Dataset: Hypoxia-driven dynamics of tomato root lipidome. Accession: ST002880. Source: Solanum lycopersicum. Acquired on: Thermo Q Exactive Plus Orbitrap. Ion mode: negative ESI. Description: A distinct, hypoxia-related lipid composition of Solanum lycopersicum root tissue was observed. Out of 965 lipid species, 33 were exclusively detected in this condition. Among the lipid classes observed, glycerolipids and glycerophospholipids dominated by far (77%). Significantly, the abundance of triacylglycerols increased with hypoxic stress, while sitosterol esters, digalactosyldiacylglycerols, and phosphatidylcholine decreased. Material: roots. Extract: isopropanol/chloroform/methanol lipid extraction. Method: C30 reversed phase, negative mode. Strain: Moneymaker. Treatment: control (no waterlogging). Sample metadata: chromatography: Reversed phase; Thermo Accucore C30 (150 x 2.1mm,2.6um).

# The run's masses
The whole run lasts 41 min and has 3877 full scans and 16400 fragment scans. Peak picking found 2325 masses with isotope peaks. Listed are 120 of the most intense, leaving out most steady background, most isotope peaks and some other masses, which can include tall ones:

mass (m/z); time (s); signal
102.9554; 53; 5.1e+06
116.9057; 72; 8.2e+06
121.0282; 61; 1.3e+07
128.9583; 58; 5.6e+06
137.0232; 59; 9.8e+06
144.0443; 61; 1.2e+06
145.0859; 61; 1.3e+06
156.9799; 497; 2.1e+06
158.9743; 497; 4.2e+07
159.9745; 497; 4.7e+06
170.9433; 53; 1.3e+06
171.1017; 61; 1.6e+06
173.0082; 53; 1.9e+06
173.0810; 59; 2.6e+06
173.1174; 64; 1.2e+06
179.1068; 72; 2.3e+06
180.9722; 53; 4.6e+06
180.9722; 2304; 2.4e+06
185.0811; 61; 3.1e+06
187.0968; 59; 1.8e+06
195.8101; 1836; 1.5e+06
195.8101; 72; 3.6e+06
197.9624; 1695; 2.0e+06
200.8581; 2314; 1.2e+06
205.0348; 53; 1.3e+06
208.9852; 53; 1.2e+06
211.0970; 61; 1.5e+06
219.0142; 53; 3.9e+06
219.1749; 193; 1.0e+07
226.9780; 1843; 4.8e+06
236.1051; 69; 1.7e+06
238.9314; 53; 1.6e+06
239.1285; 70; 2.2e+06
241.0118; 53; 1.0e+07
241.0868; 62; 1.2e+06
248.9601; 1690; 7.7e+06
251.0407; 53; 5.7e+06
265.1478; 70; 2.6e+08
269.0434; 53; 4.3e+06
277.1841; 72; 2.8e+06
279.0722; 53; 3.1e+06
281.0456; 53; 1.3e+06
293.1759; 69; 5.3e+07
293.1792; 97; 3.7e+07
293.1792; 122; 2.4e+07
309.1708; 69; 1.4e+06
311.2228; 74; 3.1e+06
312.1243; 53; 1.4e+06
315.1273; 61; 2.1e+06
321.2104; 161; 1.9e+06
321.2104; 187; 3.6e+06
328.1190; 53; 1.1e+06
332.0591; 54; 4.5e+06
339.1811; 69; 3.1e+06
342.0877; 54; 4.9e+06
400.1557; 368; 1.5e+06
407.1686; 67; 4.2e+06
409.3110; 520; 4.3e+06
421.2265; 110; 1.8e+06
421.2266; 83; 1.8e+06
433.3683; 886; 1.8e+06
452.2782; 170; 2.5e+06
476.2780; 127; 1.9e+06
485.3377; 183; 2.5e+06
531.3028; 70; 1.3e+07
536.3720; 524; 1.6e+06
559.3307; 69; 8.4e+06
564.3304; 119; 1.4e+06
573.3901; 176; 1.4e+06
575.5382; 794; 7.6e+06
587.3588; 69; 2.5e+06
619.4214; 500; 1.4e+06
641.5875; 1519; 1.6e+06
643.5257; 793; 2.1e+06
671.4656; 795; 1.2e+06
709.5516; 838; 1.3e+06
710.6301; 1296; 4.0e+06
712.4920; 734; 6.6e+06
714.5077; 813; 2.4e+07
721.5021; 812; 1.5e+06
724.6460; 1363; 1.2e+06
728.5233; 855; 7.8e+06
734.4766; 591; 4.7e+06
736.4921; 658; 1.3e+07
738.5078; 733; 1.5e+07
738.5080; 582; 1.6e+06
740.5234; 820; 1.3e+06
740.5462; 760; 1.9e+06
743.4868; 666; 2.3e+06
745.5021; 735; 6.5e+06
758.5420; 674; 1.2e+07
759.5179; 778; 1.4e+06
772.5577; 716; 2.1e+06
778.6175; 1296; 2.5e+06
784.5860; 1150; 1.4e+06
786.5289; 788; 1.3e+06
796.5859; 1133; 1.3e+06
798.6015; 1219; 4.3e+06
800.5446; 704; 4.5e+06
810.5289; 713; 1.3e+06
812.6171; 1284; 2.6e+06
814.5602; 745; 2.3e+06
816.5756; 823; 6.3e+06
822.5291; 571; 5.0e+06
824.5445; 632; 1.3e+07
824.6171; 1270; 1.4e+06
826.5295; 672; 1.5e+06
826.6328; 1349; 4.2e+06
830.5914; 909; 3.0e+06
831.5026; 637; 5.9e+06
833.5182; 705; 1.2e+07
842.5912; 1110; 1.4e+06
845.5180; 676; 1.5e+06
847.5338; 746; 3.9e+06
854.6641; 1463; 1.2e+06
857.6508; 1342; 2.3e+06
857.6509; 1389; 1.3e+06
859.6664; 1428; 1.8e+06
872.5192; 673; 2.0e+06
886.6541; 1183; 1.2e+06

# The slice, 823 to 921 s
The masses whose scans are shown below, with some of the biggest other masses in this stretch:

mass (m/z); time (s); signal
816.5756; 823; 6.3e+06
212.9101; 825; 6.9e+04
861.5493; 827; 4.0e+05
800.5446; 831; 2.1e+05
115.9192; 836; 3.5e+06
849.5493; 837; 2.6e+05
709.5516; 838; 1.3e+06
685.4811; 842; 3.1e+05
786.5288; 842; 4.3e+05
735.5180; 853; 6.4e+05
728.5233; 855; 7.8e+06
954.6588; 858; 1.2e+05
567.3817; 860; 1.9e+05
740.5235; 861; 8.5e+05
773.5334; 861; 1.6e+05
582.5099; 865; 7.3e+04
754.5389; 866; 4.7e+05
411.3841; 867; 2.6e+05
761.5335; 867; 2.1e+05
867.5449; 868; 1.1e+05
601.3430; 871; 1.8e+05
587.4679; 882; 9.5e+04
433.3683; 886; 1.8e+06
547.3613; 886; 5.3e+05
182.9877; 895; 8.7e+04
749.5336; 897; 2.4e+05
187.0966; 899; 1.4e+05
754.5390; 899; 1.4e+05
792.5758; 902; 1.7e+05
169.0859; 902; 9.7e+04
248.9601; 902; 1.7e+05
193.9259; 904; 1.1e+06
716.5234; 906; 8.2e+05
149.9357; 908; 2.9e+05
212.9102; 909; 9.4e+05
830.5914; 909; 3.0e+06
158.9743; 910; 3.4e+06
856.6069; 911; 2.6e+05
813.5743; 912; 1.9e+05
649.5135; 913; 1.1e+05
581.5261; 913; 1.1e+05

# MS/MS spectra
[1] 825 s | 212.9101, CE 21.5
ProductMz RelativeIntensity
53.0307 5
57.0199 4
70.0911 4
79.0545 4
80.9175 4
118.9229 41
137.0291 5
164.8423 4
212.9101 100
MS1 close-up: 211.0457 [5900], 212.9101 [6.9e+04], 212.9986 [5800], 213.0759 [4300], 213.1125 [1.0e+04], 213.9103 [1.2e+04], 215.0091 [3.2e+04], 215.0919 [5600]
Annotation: Likely inorganic or metal-containing ion. This scan alone may not settle the call. (p = 0.78)

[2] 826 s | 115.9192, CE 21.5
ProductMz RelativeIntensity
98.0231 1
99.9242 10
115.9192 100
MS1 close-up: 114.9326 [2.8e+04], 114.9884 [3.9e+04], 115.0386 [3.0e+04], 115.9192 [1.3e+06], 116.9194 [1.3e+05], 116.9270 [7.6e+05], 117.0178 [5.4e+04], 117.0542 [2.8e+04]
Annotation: Likely inorganic or metal-containing ion. (p = 0.80)

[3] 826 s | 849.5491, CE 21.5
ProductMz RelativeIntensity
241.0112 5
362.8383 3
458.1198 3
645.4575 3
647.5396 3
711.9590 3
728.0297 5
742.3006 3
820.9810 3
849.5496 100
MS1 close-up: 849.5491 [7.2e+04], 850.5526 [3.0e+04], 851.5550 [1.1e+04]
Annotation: Tentatively the lipid PI 35:1 (C44H83O13P, [M-H]-).

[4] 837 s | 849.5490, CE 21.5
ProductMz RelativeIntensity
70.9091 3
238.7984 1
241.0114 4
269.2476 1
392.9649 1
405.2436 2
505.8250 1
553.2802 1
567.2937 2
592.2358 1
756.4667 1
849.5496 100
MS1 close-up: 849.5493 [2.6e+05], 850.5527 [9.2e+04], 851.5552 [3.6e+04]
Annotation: [M-H]- of PI 35:1, C44H83O13P. (p = 0.92).
Peak formulas, by exact mass: 241.0114 C6H10O8P-; 269.2476 C17H33O2-; 405.2436 C27H33O3-; 567.2937 C26H48O11P-; 849.5496 C44H82O13P- precursor

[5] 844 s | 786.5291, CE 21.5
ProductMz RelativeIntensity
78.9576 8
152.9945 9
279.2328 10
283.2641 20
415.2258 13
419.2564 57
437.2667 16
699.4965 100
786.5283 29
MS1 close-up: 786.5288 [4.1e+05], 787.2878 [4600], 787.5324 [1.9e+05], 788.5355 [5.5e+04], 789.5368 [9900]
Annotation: Ion C42H77NO10P-, likely [M-H]- of C42H78NO10P; structure open. (p = 1.00). Class: Glycerophospholipids.
Peak formulas, by exact mass: 279.2328 C18H31O2-; 283.2641 C18H35O2-; 415.2258 C21H36O6P-; 419.2564 C21H40O6P-; 437.2667 C21H42O7P-; 699.4965 C39H72O8P- loss of C3H5NO2; 786.5283 C42H77NO10P- precursor

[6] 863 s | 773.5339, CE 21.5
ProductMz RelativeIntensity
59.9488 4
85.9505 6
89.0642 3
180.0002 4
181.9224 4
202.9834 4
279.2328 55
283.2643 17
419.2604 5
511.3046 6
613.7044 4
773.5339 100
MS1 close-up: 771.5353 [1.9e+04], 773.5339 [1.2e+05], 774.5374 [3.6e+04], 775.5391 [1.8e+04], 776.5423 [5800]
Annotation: Ion C42H78O10P-, likely [M-H]- of C42H79O10P; structure open. (p = 0.97). Class: Glycerophospholipids.
Peak formulas, by exact mass: 279.2328 C18H31O2-; 283.2643 C18H35O2-; 511.3046 C24H48O9P-; 773.5339 C42H78O10P- precursor

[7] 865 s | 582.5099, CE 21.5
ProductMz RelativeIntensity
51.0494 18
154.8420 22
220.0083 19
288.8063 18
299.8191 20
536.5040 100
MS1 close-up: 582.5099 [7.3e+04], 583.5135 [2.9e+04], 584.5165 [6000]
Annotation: The ion is C35H68NO5-. (p = 0.99). Class: Sphingolipids.
Peak formulas, by exact mass: 536.5040 C34H66NO3- loss of CH2O2

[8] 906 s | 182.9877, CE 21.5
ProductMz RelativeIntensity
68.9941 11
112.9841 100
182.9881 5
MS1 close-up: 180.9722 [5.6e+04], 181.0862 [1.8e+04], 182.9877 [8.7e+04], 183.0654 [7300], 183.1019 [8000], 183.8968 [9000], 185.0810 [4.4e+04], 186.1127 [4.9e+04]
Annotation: Likely inorganic or metal-containing ion. This scan alone may not settle the call. (p = 0.78)

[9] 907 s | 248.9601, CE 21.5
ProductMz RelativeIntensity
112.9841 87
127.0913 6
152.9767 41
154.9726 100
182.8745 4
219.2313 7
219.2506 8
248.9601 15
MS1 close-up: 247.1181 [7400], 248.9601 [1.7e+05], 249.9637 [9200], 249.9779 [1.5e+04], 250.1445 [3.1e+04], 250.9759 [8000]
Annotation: Likely inorganic or metal-containing ion. (p = 0.80)

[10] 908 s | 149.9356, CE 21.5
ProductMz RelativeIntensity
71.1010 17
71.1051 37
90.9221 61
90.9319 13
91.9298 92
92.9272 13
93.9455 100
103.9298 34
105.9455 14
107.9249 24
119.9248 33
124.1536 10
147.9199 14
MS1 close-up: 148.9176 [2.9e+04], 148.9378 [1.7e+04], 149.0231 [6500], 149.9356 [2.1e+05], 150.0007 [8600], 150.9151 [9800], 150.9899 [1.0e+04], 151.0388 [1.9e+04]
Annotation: Likely inorganic or metal-containing ion. (p = 0.80)

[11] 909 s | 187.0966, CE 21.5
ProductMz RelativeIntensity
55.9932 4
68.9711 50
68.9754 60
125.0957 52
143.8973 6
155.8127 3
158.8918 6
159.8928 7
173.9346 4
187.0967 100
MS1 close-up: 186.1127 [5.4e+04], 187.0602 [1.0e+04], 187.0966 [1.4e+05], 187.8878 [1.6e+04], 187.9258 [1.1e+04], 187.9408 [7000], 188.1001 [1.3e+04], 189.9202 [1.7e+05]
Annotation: Likely inorganic or metal-containing ion. This scan alone may not settle the call. (p = 0.78)

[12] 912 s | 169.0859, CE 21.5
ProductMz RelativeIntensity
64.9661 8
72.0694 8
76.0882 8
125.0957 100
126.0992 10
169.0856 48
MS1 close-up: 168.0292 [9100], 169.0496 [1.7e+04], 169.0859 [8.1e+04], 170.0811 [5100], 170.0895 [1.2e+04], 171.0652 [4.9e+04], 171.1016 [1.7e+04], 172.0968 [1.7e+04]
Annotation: Precursor loses CO2 to 125.0957.

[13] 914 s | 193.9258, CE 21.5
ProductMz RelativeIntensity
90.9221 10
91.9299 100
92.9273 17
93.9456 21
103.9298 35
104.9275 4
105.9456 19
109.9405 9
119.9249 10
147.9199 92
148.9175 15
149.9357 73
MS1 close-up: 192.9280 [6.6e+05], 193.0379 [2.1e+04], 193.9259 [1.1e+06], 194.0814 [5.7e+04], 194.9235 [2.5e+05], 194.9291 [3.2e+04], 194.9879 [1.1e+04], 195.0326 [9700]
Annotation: Likely inorganic or metal-containing ion. (p = 0.80)

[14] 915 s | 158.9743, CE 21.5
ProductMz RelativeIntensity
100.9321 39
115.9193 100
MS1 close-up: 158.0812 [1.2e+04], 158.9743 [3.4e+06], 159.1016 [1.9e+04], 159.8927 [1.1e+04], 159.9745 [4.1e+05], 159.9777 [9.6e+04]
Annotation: Likely inorganic or metal-containing ion. (p = 0.80)

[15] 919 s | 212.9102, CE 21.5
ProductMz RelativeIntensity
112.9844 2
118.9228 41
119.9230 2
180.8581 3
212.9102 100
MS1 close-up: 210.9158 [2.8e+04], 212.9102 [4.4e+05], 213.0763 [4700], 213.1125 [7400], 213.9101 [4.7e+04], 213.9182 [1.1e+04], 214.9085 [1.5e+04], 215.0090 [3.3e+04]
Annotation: Likely inorganic or metal-containing ion. (p = 0.80)

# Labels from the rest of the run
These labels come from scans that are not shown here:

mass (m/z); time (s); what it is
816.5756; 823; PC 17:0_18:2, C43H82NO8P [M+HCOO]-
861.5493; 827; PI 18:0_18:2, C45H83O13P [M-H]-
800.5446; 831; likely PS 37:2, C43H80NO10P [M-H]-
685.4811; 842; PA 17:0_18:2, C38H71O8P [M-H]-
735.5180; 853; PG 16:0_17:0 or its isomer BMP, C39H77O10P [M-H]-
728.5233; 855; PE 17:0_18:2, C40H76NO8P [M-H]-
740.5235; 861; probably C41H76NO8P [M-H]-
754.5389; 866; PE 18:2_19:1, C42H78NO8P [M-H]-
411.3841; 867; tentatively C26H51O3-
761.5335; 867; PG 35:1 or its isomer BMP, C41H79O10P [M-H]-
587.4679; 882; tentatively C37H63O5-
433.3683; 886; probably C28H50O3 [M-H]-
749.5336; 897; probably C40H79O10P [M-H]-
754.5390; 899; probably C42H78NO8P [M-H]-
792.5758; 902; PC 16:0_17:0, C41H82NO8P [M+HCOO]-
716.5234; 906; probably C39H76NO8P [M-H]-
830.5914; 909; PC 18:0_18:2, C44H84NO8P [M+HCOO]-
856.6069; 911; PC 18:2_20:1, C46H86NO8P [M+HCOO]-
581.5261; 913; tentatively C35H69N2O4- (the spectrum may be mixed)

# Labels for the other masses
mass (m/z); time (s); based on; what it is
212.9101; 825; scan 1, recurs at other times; probably an inorganic or metal-containing ion (perhaps background, or a peak's tail)
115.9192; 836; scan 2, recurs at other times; probably an inorganic or metal-containing ion (perhaps background, or a peak's tail)
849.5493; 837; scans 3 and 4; PI 35:1, C44H83O13P [M-H]-
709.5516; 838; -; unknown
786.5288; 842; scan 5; probably C42H78NO10P [M-H]-
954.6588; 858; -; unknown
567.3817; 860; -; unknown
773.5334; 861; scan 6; probably C42H79O10P [M-H]-
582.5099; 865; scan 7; C35H68NO5-
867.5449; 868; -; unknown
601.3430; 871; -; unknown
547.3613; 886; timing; probably [M+CF3COO]- of the molecule that gives 433.3683 (C28H50O3)
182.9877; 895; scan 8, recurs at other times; probably an inorganic or metal-containing ion (perhaps background, or a peak's tail)
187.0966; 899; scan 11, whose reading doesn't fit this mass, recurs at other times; unknown (perhaps background, or a peak's tail)
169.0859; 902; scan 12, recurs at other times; unknown (perhaps background, or a peak's tail)
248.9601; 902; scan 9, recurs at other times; probably an inorganic or metal-containing ion (perhaps background, or a peak's tail)
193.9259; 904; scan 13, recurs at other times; probably an inorganic or metal-containing ion (perhaps background, or a peak's tail)
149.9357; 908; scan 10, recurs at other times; probably an inorganic or metal-containing ion (perhaps background, or a peak's tail)
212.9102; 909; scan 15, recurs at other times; probably an inorganic or metal-containing ion (perhaps background, or a peak's tail)
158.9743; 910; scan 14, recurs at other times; probably an inorganic or metal-containing ion (perhaps background, or a peak's tail)
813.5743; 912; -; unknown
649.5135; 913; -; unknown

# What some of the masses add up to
- At 886 s, 2 masses probably come from one molecule, C28H50O3: 433.3683 [M-H]- and 547.3613 [M+CF3COO]-.